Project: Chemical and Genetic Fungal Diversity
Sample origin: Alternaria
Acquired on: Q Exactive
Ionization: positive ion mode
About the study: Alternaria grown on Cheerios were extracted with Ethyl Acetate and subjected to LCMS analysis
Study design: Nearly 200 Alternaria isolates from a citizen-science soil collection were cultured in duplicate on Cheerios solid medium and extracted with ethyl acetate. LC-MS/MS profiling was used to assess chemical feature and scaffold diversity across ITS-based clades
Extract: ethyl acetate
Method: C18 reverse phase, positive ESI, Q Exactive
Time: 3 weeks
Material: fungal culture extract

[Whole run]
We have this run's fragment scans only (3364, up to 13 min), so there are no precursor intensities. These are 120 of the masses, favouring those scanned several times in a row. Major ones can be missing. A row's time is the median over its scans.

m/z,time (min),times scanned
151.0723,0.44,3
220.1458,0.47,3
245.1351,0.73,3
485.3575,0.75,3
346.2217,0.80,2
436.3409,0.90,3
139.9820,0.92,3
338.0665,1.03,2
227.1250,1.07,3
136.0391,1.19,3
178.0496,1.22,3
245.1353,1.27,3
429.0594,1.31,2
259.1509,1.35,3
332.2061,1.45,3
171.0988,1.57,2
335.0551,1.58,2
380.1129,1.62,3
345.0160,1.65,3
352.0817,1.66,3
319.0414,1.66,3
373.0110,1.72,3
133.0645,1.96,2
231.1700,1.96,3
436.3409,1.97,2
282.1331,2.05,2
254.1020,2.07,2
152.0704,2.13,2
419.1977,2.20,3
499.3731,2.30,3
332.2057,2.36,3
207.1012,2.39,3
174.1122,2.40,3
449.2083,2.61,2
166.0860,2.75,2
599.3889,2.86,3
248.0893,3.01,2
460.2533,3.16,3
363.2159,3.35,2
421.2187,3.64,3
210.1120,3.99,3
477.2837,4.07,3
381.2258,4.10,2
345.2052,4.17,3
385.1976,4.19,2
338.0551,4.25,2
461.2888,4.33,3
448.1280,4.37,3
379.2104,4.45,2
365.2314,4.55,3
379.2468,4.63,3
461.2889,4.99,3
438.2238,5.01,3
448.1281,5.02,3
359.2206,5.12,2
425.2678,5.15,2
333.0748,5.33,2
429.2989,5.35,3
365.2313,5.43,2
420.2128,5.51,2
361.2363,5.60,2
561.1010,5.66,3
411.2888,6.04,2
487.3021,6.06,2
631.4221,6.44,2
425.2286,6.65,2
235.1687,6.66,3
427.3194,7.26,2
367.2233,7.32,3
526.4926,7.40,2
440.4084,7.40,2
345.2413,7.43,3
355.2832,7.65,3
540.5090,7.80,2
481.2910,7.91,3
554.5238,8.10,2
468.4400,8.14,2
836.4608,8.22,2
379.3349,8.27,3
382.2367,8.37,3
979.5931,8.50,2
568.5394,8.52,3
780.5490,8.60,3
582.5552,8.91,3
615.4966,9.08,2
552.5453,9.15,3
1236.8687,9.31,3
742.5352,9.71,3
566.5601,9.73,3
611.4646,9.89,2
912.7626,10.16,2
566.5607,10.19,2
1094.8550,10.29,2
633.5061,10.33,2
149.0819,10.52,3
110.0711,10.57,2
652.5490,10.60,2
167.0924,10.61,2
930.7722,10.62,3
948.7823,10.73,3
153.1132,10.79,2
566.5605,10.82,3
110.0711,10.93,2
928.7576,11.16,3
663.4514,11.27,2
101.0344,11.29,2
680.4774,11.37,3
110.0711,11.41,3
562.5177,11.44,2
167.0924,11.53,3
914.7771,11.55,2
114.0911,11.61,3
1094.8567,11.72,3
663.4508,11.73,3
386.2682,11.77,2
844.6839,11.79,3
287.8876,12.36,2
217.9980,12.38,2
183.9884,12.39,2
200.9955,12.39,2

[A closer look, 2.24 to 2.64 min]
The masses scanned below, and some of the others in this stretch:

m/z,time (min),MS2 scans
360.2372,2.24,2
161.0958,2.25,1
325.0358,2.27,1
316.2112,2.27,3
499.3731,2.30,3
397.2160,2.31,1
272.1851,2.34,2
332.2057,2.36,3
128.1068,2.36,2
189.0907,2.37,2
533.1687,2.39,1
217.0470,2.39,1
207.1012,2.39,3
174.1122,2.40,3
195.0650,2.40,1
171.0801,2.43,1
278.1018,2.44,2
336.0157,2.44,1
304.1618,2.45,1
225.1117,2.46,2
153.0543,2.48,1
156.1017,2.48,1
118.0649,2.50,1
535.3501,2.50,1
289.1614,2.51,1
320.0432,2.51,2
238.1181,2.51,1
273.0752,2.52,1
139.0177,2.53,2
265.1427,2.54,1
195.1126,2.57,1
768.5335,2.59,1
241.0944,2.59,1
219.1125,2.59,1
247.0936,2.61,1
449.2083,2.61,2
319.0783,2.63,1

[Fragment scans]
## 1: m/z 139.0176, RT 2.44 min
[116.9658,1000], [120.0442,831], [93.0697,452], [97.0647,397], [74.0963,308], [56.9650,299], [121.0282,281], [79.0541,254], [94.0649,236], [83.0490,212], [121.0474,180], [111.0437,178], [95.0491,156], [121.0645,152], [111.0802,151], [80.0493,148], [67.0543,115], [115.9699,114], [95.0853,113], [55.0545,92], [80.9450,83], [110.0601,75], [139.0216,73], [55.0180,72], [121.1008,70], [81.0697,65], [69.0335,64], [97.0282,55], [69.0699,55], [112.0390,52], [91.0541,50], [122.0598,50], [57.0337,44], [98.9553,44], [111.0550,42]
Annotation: Fragments with one fitting formula: 55.0545 C4H7+.

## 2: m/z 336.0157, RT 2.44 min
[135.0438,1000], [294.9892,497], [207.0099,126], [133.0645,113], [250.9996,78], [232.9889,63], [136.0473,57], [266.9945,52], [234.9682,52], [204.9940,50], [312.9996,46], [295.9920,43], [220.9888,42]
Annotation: Reads as calcium adduct ion (CaC10H15NO7Cl+). Confidence 0.52.

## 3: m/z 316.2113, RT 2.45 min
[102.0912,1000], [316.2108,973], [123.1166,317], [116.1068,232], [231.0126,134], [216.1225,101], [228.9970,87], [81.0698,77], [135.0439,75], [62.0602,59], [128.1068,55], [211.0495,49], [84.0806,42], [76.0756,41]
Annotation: [M+H]+ of C16H29NO5; a weak lead is COC(=O)CCC(=O)OCCN1C(C)(C)CC(O)CC1(C)C or something close to it. Confidence 0.52.
Peak assignments:
- m/z 62.0602 C2H8NO+
- m/z 76.0756 C3H10NO+
- m/z 81.0698 C6H9+
- m/z 84.0806 C5H10N+
- m/z 102.0912 C5H12NO+
- m/z 116.1068 C6H14NO+
- m/z 123.1166 C9H15+
- m/z 128.1068 C7H14NO+
- m/z 135.0439 C8H7O2+
- m/z 216.1225 C10H18NO4+
- m/z 316.2108 C16H30NO5+ precursor
Structure candidates for C16H29NO5 [M+H]+, most likely first:
- COC(=O)CCC(=O)OCCN1C(C)(C)CC(O)CC1(C)C 0.20
- C=C(CC(=O)OC)OOCCN1C(C)(C)CC(O)CC1(C)C 0.06
- COC(=O)CCC(=O)OCCN1C(C)(C)CCC(O)C1(C)C 0.05
- COC(=O)CCC(=O)OC1CC(C)(C)N(CCO)C(C)(C)C1 (in silico) 0.03
- something else 0.66

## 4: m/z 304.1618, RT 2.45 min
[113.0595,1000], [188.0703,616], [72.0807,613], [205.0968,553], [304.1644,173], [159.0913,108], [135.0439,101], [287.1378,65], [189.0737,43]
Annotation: Tentative composition C18H23O4+. What was isolated is the M+1 isotope of that ion.

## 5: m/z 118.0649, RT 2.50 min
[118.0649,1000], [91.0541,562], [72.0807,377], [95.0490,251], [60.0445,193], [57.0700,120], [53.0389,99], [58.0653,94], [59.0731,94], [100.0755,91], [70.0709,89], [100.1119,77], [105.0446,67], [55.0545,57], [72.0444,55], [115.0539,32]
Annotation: Tentative composition C8H8N+.

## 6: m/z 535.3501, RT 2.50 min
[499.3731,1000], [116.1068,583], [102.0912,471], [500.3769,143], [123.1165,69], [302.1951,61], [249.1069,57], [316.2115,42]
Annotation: Losses from the precursor: HCl to 499.3731. Fragments with one fitting formula: 123.1165 C9H15+, 116.1068 C6H14NO+, 102.0912 C5H12NO+.

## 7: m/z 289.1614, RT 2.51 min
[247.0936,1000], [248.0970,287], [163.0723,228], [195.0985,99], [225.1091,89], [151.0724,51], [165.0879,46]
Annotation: Tentative composition C10H21N6O4+. Some main peaks are unassigned, so the spectrum may be mixed.

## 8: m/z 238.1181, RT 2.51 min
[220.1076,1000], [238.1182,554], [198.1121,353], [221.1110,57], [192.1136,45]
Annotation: Tentative composition C11H16N3O3+. A better scan would help confirm this. Confidence 0.76.
Peak assignments:
- m/z 192.1136 C10H14N3O+ (CH2O2 lost)
- m/z 198.1121 C10H16NO3+ (CN2 lost)
- m/z 220.1076 C11H14N3O2+ (H2O lost)
- m/z 238.1182 C11H16N3O3+ precursor

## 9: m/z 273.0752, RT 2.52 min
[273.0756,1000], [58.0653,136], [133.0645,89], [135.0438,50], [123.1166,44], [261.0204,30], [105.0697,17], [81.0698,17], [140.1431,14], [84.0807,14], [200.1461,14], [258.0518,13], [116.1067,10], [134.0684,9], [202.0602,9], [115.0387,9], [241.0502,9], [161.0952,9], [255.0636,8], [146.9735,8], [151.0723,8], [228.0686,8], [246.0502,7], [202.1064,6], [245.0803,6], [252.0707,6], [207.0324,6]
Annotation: Fragments with one fitting formula: 116.1067 C6H14NO+, 115.0387 C5H7O3+, 105.0697 C8H9+, 84.0807 C5H10N+, 81.0698 C6H9+, 58.0653 C3H8N+.

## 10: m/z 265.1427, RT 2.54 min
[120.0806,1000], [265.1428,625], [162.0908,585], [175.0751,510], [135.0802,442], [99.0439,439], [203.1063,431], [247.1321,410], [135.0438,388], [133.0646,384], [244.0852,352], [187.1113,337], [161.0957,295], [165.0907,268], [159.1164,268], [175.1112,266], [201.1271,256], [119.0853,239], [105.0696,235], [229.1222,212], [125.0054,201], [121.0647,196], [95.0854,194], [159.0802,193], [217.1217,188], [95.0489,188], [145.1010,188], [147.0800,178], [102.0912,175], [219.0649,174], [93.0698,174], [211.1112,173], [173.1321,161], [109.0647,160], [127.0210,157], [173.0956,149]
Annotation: Losses from the precursor: H2O to 247.1321, 2 H2O to 229.1222, CH2O2 + H2O to 201.1271, C6H10O4 to 119.0853. Fragments with one fitting formula: 173.1321 C13H17+, 165.0907 C10H13O2+, 159.1164 C12H15+, 145.1010 C11H13+, 135.0802 C9H11O+, 121.0647 C8H9O+, 120.0806 C8H10N+, 119.0853 C9H11+, 109.0647 C7H9O+, 105.0696 C8H9+, 102.0912 C5H12NO+, 99.0439 C5H7O2+, 95.0854 C7H11+, 95.0489 C6H7O+, 93.0698 C7H9+.

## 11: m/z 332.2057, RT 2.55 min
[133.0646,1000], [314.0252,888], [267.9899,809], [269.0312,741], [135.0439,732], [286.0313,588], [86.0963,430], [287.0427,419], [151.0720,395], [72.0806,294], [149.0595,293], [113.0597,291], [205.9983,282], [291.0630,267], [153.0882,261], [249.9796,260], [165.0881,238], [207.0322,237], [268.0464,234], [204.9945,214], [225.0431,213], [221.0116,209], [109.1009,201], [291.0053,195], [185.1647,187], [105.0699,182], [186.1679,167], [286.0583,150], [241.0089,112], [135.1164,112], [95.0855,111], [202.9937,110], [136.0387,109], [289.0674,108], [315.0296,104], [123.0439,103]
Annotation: Tentative composition C16H30NO6+. A better scan would help confirm this. Some main peaks are unassigned, so the spectrum may be mixed.

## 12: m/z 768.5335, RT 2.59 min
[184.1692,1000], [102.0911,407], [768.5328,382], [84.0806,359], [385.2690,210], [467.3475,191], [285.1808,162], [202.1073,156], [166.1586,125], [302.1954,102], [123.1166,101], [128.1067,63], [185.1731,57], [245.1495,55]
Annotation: Fragments with one fitting formula: 166.1586 C11H20N+, 128.1067 C7H14NO+, 123.1166 C9H15+, 102.0911 C5H12NO+, 84.0806 C5H10N+.

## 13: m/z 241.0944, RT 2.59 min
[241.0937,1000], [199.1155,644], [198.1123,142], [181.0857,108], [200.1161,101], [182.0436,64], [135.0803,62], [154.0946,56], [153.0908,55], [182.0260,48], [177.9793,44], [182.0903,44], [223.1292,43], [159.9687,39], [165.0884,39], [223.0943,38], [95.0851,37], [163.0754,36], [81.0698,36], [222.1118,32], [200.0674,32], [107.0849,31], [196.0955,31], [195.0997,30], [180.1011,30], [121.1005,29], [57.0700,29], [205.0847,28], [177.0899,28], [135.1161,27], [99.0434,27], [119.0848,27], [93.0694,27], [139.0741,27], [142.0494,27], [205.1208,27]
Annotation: Composition C12H14N2NaO2+; not identified further. This ion alone may not settle the call.

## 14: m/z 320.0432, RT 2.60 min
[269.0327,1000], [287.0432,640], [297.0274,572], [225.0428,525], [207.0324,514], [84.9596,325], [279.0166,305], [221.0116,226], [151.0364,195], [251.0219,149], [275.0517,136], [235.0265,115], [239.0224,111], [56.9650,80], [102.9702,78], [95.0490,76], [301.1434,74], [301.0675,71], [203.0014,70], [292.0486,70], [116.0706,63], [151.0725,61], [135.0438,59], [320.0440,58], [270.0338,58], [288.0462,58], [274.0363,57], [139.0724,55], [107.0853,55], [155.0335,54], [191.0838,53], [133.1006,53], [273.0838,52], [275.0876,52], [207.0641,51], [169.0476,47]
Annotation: Fragments with one fitting formula: 155.0335 C7H7O4+, 116.0706 C5H10NO2+, 107.0853 C8H11+, 95.0490 C6H7O+.

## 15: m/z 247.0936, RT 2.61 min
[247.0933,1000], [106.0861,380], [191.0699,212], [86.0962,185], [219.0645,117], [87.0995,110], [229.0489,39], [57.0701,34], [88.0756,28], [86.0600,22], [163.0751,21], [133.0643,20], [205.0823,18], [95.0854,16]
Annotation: Fragments with one fitting formula: 106.0861 C4H12NO2+, 88.0756 C4H10NO+, 86.0962 C5H12N+, 86.0600 C4H8NO+, 57.0701 C4H9+.

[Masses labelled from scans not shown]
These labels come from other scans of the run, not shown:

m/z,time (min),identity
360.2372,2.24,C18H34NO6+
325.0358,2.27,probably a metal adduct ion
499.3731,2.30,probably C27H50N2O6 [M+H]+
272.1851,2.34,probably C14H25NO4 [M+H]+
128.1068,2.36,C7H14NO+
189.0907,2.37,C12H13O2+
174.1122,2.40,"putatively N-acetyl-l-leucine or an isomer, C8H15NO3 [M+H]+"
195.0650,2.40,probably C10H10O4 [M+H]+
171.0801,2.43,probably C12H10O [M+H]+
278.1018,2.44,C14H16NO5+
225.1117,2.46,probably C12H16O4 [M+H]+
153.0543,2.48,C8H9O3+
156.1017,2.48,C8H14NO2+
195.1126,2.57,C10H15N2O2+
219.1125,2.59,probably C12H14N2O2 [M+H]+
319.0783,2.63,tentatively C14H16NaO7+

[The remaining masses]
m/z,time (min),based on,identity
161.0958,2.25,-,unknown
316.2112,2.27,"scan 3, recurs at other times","tentatively COC(=O)CCC(=O)OCCN1C(C)(C)CC(O)CC1(C)C or an isomer, C16H29NO5 [M+H]+, usually a lab contaminant (perhaps background, or a peak's tail)"
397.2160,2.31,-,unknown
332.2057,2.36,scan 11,tentatively C16H30NO6+ (the spectrum may be mixed)
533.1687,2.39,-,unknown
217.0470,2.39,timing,probably [M+Na]+ of the molecule that gives 195.0650 (C10H10O4)
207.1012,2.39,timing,probably [M+H-H2O]+ of the molecule that gives 225.1117 (C12H16O4)
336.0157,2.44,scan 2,probably a calcium adduct ion
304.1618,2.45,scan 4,perhaps an isotope peak of C18H23O4+
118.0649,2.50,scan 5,tentatively C8H8N+
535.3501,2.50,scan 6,unknown
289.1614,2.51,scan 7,tentatively C10H21N6O4+ (the spectrum may be mixed)
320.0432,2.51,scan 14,unknown
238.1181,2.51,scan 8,tentatively C11H16N3O3+
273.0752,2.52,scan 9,unknown
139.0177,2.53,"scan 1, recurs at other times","unknown (perhaps background, or a peak's tail)"
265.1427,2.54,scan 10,unknown
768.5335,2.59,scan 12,unknown
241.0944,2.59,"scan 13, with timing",probably [M+Na]+ of the molecule that gives 219.1125 (C12H14N2O2)
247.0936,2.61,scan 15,unknown
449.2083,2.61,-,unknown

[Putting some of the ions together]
- At 2.40 min, 2 masses probably come from one molecule, C10H10O4: 195.0650 [M+H]+ and 217.0470 [M+Na]+.
- At 2.46 min, 2 masses probably come from one molecule, C12H16O4: 225.1117 [M+H]+ and 207.1012 [M+H-H2O]+.
- At 2.59 min, 2 masses probably come from one molecule, C12H14N2O2: 219.1125 [M+H]+ and 241.0944 [M+Na]+.